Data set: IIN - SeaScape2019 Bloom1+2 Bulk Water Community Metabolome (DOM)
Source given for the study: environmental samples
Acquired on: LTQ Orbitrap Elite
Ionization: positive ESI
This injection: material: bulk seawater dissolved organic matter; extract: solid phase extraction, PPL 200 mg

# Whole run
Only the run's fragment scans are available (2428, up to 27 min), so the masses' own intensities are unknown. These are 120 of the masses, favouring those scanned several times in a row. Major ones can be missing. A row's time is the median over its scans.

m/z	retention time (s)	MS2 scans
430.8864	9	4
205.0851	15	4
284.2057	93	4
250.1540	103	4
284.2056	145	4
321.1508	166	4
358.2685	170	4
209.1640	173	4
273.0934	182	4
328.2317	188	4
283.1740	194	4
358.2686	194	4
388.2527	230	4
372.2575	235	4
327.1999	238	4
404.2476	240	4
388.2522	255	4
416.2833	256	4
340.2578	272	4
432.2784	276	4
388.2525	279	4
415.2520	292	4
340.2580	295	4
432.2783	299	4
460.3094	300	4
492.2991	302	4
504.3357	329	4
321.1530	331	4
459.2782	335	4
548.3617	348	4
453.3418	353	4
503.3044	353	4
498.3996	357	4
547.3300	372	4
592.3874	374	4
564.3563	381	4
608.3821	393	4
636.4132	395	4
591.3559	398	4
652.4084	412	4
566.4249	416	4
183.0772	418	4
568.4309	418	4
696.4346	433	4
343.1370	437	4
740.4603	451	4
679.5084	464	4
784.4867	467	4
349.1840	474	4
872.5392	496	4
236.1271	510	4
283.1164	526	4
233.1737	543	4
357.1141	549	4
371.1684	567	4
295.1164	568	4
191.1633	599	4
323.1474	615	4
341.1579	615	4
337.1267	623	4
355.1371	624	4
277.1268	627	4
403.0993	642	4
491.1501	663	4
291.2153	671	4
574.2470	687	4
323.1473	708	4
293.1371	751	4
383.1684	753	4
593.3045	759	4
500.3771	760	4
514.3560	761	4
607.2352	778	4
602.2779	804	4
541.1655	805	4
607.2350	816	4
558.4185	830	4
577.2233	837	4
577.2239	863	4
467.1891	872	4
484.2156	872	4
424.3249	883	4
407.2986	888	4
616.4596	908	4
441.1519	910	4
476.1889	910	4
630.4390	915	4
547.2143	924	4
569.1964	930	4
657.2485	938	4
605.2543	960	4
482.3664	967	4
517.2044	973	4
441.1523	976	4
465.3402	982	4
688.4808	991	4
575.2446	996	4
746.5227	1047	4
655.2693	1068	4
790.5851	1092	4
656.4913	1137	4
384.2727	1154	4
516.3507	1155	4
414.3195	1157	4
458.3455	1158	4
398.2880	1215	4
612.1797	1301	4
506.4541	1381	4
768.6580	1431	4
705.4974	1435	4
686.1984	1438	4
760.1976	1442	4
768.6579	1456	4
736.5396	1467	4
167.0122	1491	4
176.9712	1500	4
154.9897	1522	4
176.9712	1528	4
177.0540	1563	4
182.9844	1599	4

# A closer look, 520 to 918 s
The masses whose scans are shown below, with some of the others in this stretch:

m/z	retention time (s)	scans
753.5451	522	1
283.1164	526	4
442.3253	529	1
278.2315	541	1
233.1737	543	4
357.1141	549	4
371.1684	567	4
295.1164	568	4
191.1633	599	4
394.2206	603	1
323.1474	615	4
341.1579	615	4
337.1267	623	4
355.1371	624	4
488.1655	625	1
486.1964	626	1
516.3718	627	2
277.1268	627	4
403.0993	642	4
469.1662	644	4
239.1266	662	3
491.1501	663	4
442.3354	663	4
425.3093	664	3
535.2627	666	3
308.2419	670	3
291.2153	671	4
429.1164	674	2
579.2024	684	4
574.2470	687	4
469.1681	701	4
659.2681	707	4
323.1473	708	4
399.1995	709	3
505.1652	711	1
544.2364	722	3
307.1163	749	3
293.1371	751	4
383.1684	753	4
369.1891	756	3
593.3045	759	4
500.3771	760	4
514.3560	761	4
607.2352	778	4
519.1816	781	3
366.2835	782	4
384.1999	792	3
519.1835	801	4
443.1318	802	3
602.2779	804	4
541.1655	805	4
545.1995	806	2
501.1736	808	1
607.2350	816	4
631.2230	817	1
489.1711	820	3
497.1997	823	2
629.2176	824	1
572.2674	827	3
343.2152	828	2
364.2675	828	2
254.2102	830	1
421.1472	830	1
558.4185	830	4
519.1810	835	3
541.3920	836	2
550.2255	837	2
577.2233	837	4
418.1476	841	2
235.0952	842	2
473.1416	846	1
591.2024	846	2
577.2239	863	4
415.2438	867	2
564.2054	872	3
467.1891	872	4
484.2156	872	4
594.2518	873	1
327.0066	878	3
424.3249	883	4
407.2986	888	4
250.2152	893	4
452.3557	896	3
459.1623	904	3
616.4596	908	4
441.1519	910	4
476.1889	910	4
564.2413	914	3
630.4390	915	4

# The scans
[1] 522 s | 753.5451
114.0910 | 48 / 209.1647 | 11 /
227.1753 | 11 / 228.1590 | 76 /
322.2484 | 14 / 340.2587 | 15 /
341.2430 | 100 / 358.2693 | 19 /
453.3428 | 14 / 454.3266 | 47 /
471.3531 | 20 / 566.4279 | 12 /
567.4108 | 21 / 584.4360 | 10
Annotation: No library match. Formula: undetermined. Small ions: 114.0910 C6H12NO+.

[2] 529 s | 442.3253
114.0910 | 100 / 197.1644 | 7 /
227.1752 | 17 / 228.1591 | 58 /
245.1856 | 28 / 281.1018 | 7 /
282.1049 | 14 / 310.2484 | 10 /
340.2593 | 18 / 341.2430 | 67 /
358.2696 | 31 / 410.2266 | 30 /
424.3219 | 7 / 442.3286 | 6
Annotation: C23H44N3O5+; most likely C23H43N3O5 as [M+H]+. No structure assigned. Estimated probability 0.79.
Peaks: 442.3286 = C23H44N3O5+ (precursor) | 358.2696 = C18H36N3O4+ (C5H8O lost) | 341.2430 = C18H33N2O4+ | 340.2593 = C18H34N3O3+ | 310.2484 = C17H32N3O2+ | 245.1856 = C12H25N2O3+ | 228.1591 = C12H22NO3+ | 227.1752 = C12H23N2O2+ | 197.1644 = C11H21N2O+ | 114.0910 = C6H12NO+

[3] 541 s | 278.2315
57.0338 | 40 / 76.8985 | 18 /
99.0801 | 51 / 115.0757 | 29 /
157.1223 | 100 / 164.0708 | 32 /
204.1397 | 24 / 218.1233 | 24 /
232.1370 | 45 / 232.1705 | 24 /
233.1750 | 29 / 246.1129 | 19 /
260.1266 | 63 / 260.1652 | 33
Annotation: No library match. Formula: undetermined. Mass differences fit C2H7N to 233.1750. Small ions: 57.0338 C3H5O+.

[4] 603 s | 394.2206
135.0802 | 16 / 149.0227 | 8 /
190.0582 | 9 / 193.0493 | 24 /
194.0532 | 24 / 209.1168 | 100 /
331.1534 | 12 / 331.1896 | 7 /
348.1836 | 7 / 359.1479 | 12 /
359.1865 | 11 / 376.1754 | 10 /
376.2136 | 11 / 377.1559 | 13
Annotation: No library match. Tentative formulas, best first: C21H32NO6+ 0.87. Under C21H32NO6+: assigned ions: 331.1896 C20H27O4+, 331.1534 C19H23O5+, 209.1168 C12H17O3+, 193.0493 C10H9O4+, 149.0227 C8H5O3+, 135.0802 C9H11O+.

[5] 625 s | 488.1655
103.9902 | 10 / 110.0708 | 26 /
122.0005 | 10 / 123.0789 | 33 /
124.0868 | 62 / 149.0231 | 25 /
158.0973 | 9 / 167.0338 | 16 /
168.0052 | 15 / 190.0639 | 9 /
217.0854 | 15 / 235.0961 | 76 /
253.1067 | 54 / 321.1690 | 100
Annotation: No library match. Formula: undetermined. Small ions: 124.0868 C6H10N3+, 110.0708 C5H8N3+. Possible markers: 110.0708 (histidine immonium).

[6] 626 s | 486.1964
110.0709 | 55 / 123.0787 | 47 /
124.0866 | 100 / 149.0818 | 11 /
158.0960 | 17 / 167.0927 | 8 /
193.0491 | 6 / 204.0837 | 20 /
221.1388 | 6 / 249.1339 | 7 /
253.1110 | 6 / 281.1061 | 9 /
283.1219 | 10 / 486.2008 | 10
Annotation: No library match. Formula: undetermined. Small ions: 158.0960 C11H12N+, 149.0818 C7H9N4+, 124.0866 C6H10N3+, 110.0709 C5H8N3+. Possible markers: 110.0709 (histidine immonium).

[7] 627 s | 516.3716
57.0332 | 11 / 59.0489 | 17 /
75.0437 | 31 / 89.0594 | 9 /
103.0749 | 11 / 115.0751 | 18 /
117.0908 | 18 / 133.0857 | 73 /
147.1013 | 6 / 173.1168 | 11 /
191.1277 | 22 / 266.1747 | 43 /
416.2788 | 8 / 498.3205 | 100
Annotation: The ion is C24H54NO10+. Estimated probability 0.95.
Peaks: 266.1747 = C15H24NO3+ | 191.1277 = C9H19O4+ | 173.1168 = C9H17O3+ | 147.1013 = C7H15O3+ | 133.0857 = C6H13O3+ | 117.0908 = C6H13O2+ | 115.0751 = C6H11O2+ | 103.0749 = C5H11O2+ | 89.0594 = C4H9O2+ | 75.0437 = C3H7O2+ | 59.0489 = C3H7O+ | 57.0332 = C3H5O+

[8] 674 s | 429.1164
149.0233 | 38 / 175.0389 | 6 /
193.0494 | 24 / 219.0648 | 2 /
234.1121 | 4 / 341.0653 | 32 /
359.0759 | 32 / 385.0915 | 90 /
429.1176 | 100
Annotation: C22H21O9+; most likely C22H20O9 as [M+H]+. No structure assigned. Estimated probability 0.85. Class: Carboxylic acids and derivatives.
Candidates for C22H20O9 [M+H]+, with the chance of each: O=C1OCCOCCOC(=O)c2cccc(c2)C(=O)OCCOC(=O)c2cccc1c2: 0.27 | O=C1OCCOCCOC(=O)c2ccc(cc2)C(=O)OCCOC(=O)c2ccc1cc2: 0.27 | something else: 0.46
Peaks: 429.1176 = C22H21O9+ (precursor) | 385.0915 = C20H17O8+ (C2H4O lost) | 359.0759 = C18H15O8+ (C4H6O lost) | 341.0653 = C18H13O7+ (C4H8O2 lost) | 193.0494 = C10H9O4+ | 175.0389 = C10H7O3+ | 149.0233 = C8H5O3+

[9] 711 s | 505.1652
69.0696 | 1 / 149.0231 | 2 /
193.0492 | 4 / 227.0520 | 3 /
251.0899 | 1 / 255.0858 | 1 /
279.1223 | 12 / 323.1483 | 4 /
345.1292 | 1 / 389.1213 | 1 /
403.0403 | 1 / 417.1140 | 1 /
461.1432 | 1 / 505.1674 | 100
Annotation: C23H30NaO11+; most likely C23H30O11 as [M+Na]+. No structure assigned. Estimated probability 0.84.
Peaks: 505.1674 = C23H30NaO11+ (precursor) | 417.1140 = C19H22NaO9+ (C4H8O2 lost) | 389.1213 = C20H21O8+ | 345.1292 = C17H22NaO6+ | 323.1483 = C17H23O6+ | 279.1223 = C15H19O5+ | 255.0858 = C12H15O6+ | 251.0899 = C13H15O5+ | 227.0520 = C8H12NaO6+ | 193.0492 = C10H9O4+ | 149.0231 = C8H5O3+ | 69.0696 = C5H9+

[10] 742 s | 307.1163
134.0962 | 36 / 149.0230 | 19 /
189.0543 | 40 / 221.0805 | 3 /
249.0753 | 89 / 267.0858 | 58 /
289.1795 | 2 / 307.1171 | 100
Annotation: Best ion formula, uncertain: C16H19O6+. Estimated probability 0.72.
Peaks: 307.1171 = C16H19O6+ (precursor) | 267.0858 = C13H15O6+ (C3H4 lost) | 249.0753 = C13H13O5+ (C3H6O lost) | 189.0543 = C11H9O3+ | 149.0230 = C8H5O3+

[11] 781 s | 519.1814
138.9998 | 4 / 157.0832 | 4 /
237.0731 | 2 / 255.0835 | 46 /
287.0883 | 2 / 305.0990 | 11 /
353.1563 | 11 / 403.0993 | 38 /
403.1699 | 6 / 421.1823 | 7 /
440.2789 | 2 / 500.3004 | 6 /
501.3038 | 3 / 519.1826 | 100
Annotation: C24H32NaO11+; most likely C24H32O11 as [M+Na]+. No structure assigned. Estimated probability 0.90. Class: Carboxylic acids and derivatives.
Peaks: 519.1826 = C24H32NaO11+ (precursor) | 421.1823 = C20H30NaO8+ (C4H2O3 lost) | 403.0993 = C18H20NaO9+ | 353.1563 = C16H26NaO7+ | 305.0990 = C14H18NaO6+ | 287.0883 = C14H16NaO5+ | 255.0835 = C10H16NaO6+ | 237.0731 = C10H14NaO5+ | 157.0832 = C6H14NaO3+ | 138.9998 = C4H4NaO4+

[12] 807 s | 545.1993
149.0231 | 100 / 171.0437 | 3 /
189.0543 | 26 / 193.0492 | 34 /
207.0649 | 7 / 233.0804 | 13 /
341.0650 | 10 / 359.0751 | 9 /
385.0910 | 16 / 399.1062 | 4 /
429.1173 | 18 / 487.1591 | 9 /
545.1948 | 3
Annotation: The ion is C28H33O11+. Estimated probability 0.97.
Peaks: 545.1948 = C28H33O11+ (precursor) | 487.1591 = C25H27O10+ (C3H6O lost) | 429.1173 = C22H21O9+ | 399.1062 = C21H19O8+ | 385.0910 = C20H17O8+ | 359.0751 = C18H15O8+ | 341.0650 = C18H13O7+ | 233.0804 = C13H13O4+ | 207.0649 = C11H11O4+ | 193.0492 = C10H9O4+ | 189.0543 = C11H9O3+ | 149.0231 = C8H5O3+

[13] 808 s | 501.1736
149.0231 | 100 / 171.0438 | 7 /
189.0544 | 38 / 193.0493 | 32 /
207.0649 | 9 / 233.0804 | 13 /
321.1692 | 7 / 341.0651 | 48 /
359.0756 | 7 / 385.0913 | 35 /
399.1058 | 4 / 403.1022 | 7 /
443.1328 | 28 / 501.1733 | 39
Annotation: The ion is C26H29O10+. Estimated probability 0.95.
Peaks: 501.1733 = C26H29O10+ (precursor) | 443.1328 = C23H23O9+ (C3H6O lost) | 403.1022 = C20H19O9+ (C6H10O lost) | 399.1058 = C21H19O8+ | 385.0913 = C20H17O8+ | 359.0756 = C18H15O8+ | 341.0651 = C18H13O7+ | 321.1692 = C18H25O5+ | 233.0804 = C13H13O4+ | 207.0649 = C11H11O4+ | 193.0493 = C10H9O4+ | 189.0544 = C11H9O3+ | 171.0438 = C11H7O2+ | 149.0231 = C8H5O3+

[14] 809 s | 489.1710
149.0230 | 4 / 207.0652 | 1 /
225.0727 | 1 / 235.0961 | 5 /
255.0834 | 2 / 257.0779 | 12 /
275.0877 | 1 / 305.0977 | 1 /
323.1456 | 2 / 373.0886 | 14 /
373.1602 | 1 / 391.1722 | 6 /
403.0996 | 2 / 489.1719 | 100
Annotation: C23H30NaO10+; most likely C23H30O10 as [M+Na]+. No structure assigned. Estimated probability 0.95.
Peaks: 489.1719 = C23H30NaO10+ (precursor) | 403.0996 = C18H20NaO9+ (C5H10O lost) | 391.1722 = C19H28NaO7+ (C4H2O3 lost) | 373.1602 = C19H26NaO6+ | 373.0886 = C17H18NaO8+ | 323.1456 = C15H24NaO6+ | 305.0977 = C14H18NaO6+ | 275.0877 = C13H16NaO5+ | 257.0779 = C13H14NaO4+ | 255.0834 = C10H16NaO6+ | 235.0961 = C13H15O4+ | 225.0727 = C9H14NaO5+ | 207.0652 = C11H11O4+ | 149.0230 = C8H5O3+

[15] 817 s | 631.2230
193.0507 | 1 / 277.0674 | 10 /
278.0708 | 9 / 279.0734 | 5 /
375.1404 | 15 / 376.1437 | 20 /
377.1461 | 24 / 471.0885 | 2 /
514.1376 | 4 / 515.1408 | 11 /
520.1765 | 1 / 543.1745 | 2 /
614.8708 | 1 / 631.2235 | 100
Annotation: Best ion formula, uncertain: C30H38NaO13+. The selected precursor is its M+2 isotope peak.

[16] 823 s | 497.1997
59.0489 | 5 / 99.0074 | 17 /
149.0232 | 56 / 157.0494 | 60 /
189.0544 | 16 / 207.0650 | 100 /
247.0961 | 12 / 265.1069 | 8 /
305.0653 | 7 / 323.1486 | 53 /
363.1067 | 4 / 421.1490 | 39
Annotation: The ion is C24H33O11+. Estimated probability 0.93.
Peaks: 421.1490 = C21H25O9+ (C3H8O2 lost) | 323.1486 = C17H23O6+ | 305.0653 = C15H13O7+ | 265.1069 = C14H17O5+ | 247.0961 = C14H15O4+ | 207.0650 = C11H11O4+ | 189.0544 = C11H9O3+ | 157.0494 = C7H9O4+ | 149.0232 = C8H5O3+ | 99.0074 = C4H3O3+ | 59.0489 = C3H7O+

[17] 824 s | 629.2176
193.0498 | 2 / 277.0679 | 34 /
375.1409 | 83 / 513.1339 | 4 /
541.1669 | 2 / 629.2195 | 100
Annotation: C30H38NaO13+; most likely C30H38O13 as [M+Na]+. No structure assigned. Estimated probability 0.96.
Peaks: 629.2195 = C30H38NaO13+ (precursor) | 513.1339 = C24H26NaO11+ | 375.1409 = C18H24NaO7+ | 277.0679 = C12H14NaO6+

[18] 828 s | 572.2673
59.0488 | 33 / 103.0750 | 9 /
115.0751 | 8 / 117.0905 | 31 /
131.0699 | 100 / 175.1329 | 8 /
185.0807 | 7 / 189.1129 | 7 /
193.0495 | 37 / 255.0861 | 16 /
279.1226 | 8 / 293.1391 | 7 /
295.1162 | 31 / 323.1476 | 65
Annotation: C27H42NO12+; most likely C27H38O12 as [M+NH4]+. No structure assigned. Estimated probability 0.92.
Peaks: 323.1476 = C17H23O6+ | 295.1162 = C15H19O6+ | 279.1226 = C15H19O5+ | 255.0861 = C12H15O6+ | 193.0495 = C10H9O4+ | 185.0807 = C9H13O4+ | 175.1329 = C9H19O3+ | 131.0699 = C6H11O3+ | 117.0905 = C6H13O2+ | 115.0751 = C6H11O2+ | 103.0750 = C5H11O2+ | 59.0488 = C3H7O+

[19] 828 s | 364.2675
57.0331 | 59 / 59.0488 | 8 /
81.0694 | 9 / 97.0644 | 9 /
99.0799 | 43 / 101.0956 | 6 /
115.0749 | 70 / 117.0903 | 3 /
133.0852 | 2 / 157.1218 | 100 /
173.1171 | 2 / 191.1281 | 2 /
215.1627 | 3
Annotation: C18H38NO6+; most likely C18H34O6 as [M+NH4]+. No structure assigned. Estimated probability 0.99.
Peaks: 157.1218 = C9H17O2+ | 115.0749 = C6H11O2+ | 101.0956 = C6H13O+ | 99.0799 = C6H11O+ | 97.0644 = C6H9O+ | 81.0694 = C6H9+ | 59.0488 = C3H7O+ | 57.0331 = C3H5O+

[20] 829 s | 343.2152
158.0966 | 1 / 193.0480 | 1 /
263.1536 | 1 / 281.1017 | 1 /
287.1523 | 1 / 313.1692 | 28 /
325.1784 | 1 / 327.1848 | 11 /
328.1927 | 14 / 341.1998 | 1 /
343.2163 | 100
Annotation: The ion is C24H27N2+. Estimated probability 1.00.
Peaks: 343.2163 = C24H27N2+ (precursor) | 328.1927 = C23H24N2+• | 327.1848 = C23H23N2+ (CH4 lost) | 313.1692 = C22H21N2+ (C2H6 lost)

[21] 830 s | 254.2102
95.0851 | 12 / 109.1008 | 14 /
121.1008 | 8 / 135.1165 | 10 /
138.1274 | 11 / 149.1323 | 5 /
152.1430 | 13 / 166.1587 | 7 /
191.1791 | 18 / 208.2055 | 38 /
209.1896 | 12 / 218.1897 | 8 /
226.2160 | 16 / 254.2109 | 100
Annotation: The ion is C15H28NO2+. Estimated probability 0.99.
Peaks: 254.2109 = C15H28NO2+ (precursor) | 226.2160 = C14H28NO+ (CO lost) | 218.1897 = C15H24N+ (2 H2O lost) | 209.1896 = C14H25O+ (CH3NO lost) | 208.2055 = C14H26N+ (CH2O2 lost) | 191.1791 = C14H23+ (CH5NO2 lost) | 166.1587 = C11H20N+ (C4H8O2 lost) | 152.1430 = C10H18N+ | 149.1323 = C11H17+ | 138.1274 = C9H16N+ | 135.1165 = C10H15+ | 121.1008 = C9H13+ | 109.1008 = C8H13+ | 95.0851 = C7H11+

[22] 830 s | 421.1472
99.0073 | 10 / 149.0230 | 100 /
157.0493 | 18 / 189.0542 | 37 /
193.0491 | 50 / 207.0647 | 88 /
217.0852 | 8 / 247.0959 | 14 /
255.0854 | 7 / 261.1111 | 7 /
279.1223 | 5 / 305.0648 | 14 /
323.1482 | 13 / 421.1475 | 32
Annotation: The ion is C21H25O9+. Estimated probability 0.95.
Peaks: 421.1475 = C21H25O9+ (precursor) | 323.1482 = C17H23O6+ (C4H2O3 lost) | 305.0648 = C15H13O7+ | 279.1223 = C15H19O5+ | 261.1111 = C15H17O4+ | 255.0854 = C12H15O6+ | 247.0959 = C14H15O4+ | 217.0852 = C13H13O3+ | 207.0647 = C11H11O4+ | 193.0491 = C10H9O4+ | 189.0542 = C11H9O3+ | 157.0493 = C7H9O4+ | 149.0230 = C8H5O3+ | 99.0073 = C4H3O3+

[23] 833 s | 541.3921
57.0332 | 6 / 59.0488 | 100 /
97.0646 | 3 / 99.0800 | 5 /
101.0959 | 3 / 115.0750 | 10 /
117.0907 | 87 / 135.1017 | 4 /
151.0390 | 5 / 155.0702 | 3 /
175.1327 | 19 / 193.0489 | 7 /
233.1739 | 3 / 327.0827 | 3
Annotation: [M+H]+ of PPG (9) (C27H56O10); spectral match. CC(O)COC(C)COC(C)COC(C)COC(C)COC(C)COC(C)COC(C)COC(C)CO No standard was run, so an isomer is possible. (Organooxygen compounds).
Peaks: 233.1739 = C12H25O4+ | 175.1327 = C9H19O3+ | 117.0907 = C6H13O2+ | 115.0750 = C6H11O2+ | 101.0959 = C6H13O+ | 99.0800 = C6H11O+ | 59.0488 = C3H7O+ | 57.0332 = C3H5O+

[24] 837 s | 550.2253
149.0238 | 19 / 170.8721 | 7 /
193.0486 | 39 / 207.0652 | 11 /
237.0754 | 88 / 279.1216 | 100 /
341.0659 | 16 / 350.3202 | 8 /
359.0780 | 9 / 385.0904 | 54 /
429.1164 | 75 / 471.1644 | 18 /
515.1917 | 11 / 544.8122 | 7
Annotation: C27H36NO11+; most likely C27H32O11 as [M+NH4]+. No structure assigned. Estimated probability 0.96.
Peaks: 515.1917 = C27H31O10+ (H2O + NH3 lost) | 471.1644 = C25H27O9+ | 279.1216 = C15H19O5+ | 237.0754 = C12H13O5+ | 207.0652 = C11H11O4+ | 193.0486 = C10H9O4+ | 149.0238 = C8H5O3+

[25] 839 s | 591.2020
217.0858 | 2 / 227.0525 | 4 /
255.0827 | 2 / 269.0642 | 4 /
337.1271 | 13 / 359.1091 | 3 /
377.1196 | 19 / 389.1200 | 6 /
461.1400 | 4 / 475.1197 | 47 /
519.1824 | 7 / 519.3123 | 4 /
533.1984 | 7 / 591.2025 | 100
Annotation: C27H36NaO13+; most likely C27H36O13 as [M+Na]+. No structure assigned. Estimated probability 0.95.
Peaks: 591.2025 = C27H36NaO13+ (precursor) | 519.1824 = C24H32NaO11+ (C3H4O2 lost) | 475.1197 = C21H24NaO11+ | 461.1400 = C21H26NaO10+ | 389.1200 = C18H22NaO8+ | 377.1196 = C17H22NaO8+ | 359.1091 = C17H20NaO7+ | 337.1271 = C17H21O7+ | 269.0642 = C12H13O7+ | 255.0827 = C10H16NaO6+ | 227.0525 = C8H12NaO6+ | 217.0858 = C13H13O3+

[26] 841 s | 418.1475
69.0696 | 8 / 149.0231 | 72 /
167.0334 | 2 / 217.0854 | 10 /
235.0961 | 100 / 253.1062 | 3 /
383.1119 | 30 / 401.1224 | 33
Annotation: C21H24NO8+; most likely C21H20O8 as [M+NH4]+. No structure assigned. Estimated probability 1.00.
Candidates for C21H20O8 [M+NH4]+, with the chance of each: CC(C)(COC(=O)c1ccc(C(=O)O)cc1)COC(=O)c1ccc(C(=O)O)cc1: 0.17 | CC(C)(COC(=O)c1ccccc1C(=O)O)COC(=O)c1ccccc1C(=O)O: 0.07 | CC(C)(COC(=O)c1cccc(C(=O)O)c1)COC(=O)c1cccc(C(=O)O)c1: 0.07 | 4-[5-(4-carboxybenzoyl)oxypentoxycarbonyl]benzoic acid, O=C(O)c1ccc(C(=O)OCCCCCOC(=O)c2ccc(C(=O)O)cc2)cc1: 0.04 | something else: 0.65
Peaks: 401.1224 = C21H21O8+ (NH3 lost) | 383.1119 = C21H19O7+ (H2O + NH3 lost) | 235.0961 = C13H15O4+ | 217.0854 = C13H13O3+ | 149.0231 = C8H5O3+ | 69.0696 = C5H9+

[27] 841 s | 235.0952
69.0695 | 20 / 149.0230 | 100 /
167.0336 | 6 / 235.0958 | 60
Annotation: The ion is C13H15O4+. Estimated probability 0.99.
Candidates for C13H14O4 [M+H]+, with the chance of each: O=C1OCCCCCOC(=O)c2ccccc21: 0.09 | 4,4-dimethyl-3,5-dihydro-2,6-benzodioxonine-1,7-dione, CC1(C)COC(=O)c2ccccc2C(=O)OC1: 0.05 | CC1(C)COC(=O)c2cccc(c2)C(=O)OC1: 0.04 | something else: 0.82
Peaks: 235.0958 = C13H15O4+ (precursor) | 167.0336 = C8H7O4+ (C5H8 lost) | 149.0230 = C8H5O3+ (C5H10O lost) | 69.0695 = C5H9+

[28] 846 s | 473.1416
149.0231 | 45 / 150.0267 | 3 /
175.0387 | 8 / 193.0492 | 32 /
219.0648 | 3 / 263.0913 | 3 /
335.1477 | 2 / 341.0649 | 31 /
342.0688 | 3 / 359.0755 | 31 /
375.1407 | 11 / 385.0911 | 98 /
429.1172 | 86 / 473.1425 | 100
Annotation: Tentatively O=C1OCCOCCOC(=O)c2cccc(c2)C(=O)OCCOCCOC(=O)c2cccc1c2 or a related isomer (C24H24O10, [M+H]+). Estimated probability 0.52. Class: Carboxylic acids and derivatives.
Peaks: 473.1425 = C24H25O10+ (precursor) | 429.1172 = C22H21O9+ (C2H4O lost) | 385.0911 = C20H17O8+ (C4H8O2 lost) | 359.0755 = C18H15O8+ | 341.0649 = C18H13O7+ | 193.0492 = C10H9O4+ | 175.0387 = C10H7O3+ | 149.0231 = C8H5O3+

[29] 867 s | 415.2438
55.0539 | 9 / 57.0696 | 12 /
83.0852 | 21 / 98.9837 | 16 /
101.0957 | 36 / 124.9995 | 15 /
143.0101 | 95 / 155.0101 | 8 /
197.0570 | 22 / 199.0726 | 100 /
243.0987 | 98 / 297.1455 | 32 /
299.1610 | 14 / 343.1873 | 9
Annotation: C18H40O8P+; most likely C18H39O8P as [M+H]+. No structure assigned. Estimated probability 0.98. Class: Organic phosphoric acids and derivatives.
Peaks: 343.1873 = C14H32O7P+ (C4H8O lost) | 299.1610 = C12H28O6P+ | 297.1455 = C12H26O6P+ | 243.0987 = C8H20O6P+ | 199.0726 = C6H16O5P+ | 197.0570 = C6H14O5P+ | 155.0101 = C3H8O5P+ | 143.0101 = C2H8O5P+ | 124.9995 = C2H6O4P+ | 101.0957 = C6H13O+ | 98.9837 = H4O4P+ | 83.0852 = C6H11+ | 57.0696 = C4H9+ | 55.0539 = C4H7+

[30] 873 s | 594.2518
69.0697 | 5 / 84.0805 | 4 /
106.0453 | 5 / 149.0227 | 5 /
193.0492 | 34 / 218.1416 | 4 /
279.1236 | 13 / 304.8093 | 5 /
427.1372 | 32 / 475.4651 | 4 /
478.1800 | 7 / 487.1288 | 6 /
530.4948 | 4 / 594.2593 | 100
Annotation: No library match. Formula: undetermined. Small ions: 84.0805 C5H10N+, 69.0697 C5H9+.

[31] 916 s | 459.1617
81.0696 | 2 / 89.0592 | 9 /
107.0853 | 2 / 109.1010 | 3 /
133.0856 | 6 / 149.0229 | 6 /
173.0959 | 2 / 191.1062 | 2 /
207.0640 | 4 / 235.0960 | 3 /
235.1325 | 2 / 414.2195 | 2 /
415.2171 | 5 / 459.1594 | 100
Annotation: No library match. Tentative formulas, best first: C24H27O9+ 0.23. Small ions: 133.0856 C6H13O3+, 109.1010 C8H13+, 107.0853 C8H11+, 89.0592 C4H9O2+, 81.0696 C6H9+. Possible markers: 133.0856 (polyethylene glycol unit), 89.0592 (polyethylene glycol unit).

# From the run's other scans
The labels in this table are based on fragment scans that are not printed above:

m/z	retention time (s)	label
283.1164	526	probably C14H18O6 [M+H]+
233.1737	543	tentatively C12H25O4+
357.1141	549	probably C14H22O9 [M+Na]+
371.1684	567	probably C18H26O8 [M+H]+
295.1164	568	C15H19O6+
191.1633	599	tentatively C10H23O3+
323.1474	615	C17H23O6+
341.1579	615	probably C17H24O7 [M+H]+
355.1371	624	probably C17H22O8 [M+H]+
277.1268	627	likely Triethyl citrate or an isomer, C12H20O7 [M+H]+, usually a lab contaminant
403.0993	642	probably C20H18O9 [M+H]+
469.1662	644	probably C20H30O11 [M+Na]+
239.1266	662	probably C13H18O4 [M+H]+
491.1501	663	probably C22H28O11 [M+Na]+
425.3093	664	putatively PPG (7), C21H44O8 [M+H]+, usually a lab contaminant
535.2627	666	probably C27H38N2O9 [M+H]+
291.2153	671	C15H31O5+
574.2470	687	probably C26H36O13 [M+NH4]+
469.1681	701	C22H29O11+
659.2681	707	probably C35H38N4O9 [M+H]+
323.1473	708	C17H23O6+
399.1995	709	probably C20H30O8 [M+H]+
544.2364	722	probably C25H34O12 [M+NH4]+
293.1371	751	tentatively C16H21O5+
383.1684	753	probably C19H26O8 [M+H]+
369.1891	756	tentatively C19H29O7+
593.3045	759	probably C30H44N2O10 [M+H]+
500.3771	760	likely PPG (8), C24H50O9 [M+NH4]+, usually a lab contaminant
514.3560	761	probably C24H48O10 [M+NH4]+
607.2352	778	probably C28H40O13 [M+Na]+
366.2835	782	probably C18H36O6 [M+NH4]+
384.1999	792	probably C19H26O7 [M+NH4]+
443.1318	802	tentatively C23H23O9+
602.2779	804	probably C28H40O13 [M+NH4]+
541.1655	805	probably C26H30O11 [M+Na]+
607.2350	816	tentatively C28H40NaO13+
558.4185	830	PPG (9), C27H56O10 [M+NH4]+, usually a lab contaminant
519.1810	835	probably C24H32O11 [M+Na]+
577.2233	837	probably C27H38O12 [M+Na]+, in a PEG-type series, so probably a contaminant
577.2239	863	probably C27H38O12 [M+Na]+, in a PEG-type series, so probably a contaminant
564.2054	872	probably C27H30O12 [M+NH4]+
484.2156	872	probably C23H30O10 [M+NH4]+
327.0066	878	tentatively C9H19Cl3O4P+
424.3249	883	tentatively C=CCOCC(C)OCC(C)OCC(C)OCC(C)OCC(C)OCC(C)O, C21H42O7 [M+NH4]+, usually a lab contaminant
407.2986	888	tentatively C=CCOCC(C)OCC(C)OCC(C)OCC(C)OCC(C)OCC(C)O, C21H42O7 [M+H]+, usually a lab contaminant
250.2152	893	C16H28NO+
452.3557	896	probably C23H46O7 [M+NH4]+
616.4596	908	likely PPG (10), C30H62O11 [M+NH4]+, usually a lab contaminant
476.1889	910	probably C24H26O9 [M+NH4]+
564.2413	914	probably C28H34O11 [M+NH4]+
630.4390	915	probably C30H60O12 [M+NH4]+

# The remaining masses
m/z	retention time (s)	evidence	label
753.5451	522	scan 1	unknown
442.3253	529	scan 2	probably C23H43N3O5 [M+H]+
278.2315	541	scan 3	unknown
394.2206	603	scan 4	unknown
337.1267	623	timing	probably [M+H-H2O]+ of the molecule that gives 355.1371 (C17H22O8)
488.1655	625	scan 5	unknown
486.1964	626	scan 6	unknown
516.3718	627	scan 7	C24H54NO10+
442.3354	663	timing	probably [M+NH4]+ of the molecule that gives 425.3093 (putatively PPG (7)), usually a lab contaminant
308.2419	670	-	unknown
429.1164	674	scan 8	probably C22H20O9 [M+H]+
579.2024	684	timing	probably [M+Na]+ of the molecule that gives 574.2470 (C26H36O13)
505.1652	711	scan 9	probably C23H30O11 [M+Na]+
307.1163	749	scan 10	tentatively C16H19O6+
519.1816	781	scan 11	probably C24H32O11 [M+Na]+
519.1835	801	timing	probably [M+H]+ of the molecule that gives 541.1655 (C26H30O11)
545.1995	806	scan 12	C28H33O11+
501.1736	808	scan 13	C26H29O10+
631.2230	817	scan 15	perhaps an isotope peak of C30H38NaO13+
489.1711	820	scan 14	probably C23H30O10 [M+Na]+, in a PEG-type series, so probably a contaminant
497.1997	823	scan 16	C24H33O11+
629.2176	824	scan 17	probably C30H38O13 [M+Na]+
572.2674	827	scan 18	probably C27H38O12 [M+NH4]+
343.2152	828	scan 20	C24H27N2+
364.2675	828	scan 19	probably C18H34O6 [M+NH4]+
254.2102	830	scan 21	C15H28NO2+
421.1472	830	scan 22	C21H25O9+
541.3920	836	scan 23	putatively PPG (9), C27H56O10 [M+H]+, usually a lab contaminant
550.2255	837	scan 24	probably C27H32O11 [M+NH4]+, in a PEG-type series, so probably a contaminant
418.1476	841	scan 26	probably C21H20O8 [M+NH4]+, in a PEG-type series, so probably a contaminant
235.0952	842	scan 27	C13H15O4+
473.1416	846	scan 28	tentatively O=C1OCCOCCOC(=O)c2cccc(c2)C(=O)OCCOCCOC(=O)c2cccc1c2 or an isomer, C24H24O10 [M+H]+, usually a lab contaminant
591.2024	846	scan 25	probably C27H36O13 [M+Na]+
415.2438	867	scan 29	probably C18H39O8P [M+H]+
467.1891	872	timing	probably [M+H]+ of the molecule that gives 484.2156 (C23H30O10)
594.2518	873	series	likely a PEG-type polymer or detergent, one of a series with steps of C2H4O
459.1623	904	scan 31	unknown
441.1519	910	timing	probably [M+H-H2O]+ of the molecule that gives 476.1889 (C24H26O9)

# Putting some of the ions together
- At 624 s, 2 masses probably come from one molecule, C17H22O8: 355.1371 [M+H]+ and 337.1267 [M+H-H2O]+.
- At 664 s, 2 masses probably come from one molecule, putatively PPG (7) (C21H44O8), usually a lab contaminant: 425.3093 [M+H]+ and 442.3354 [M+NH4]+.
- At 687 s, 2 masses probably come from one molecule, C26H36O13: 574.2470 [M+NH4]+ and 579.2024 [M+Na]+.
- At 805 s, 2 masses probably come from one molecule, C26H30O11: 541.1655 [M+Na]+ and 519.1835 [M+H]+.
- At 872 s, 2 masses probably come from one molecule, C23H30O10: 484.2156 [M+NH4]+ and 467.1891 [M+H]+.
- At 910 s, 2 masses probably come from one molecule, C24H26O9: 476.1889 [M+NH4]+ and 441.1519 [M+H-H2O]+.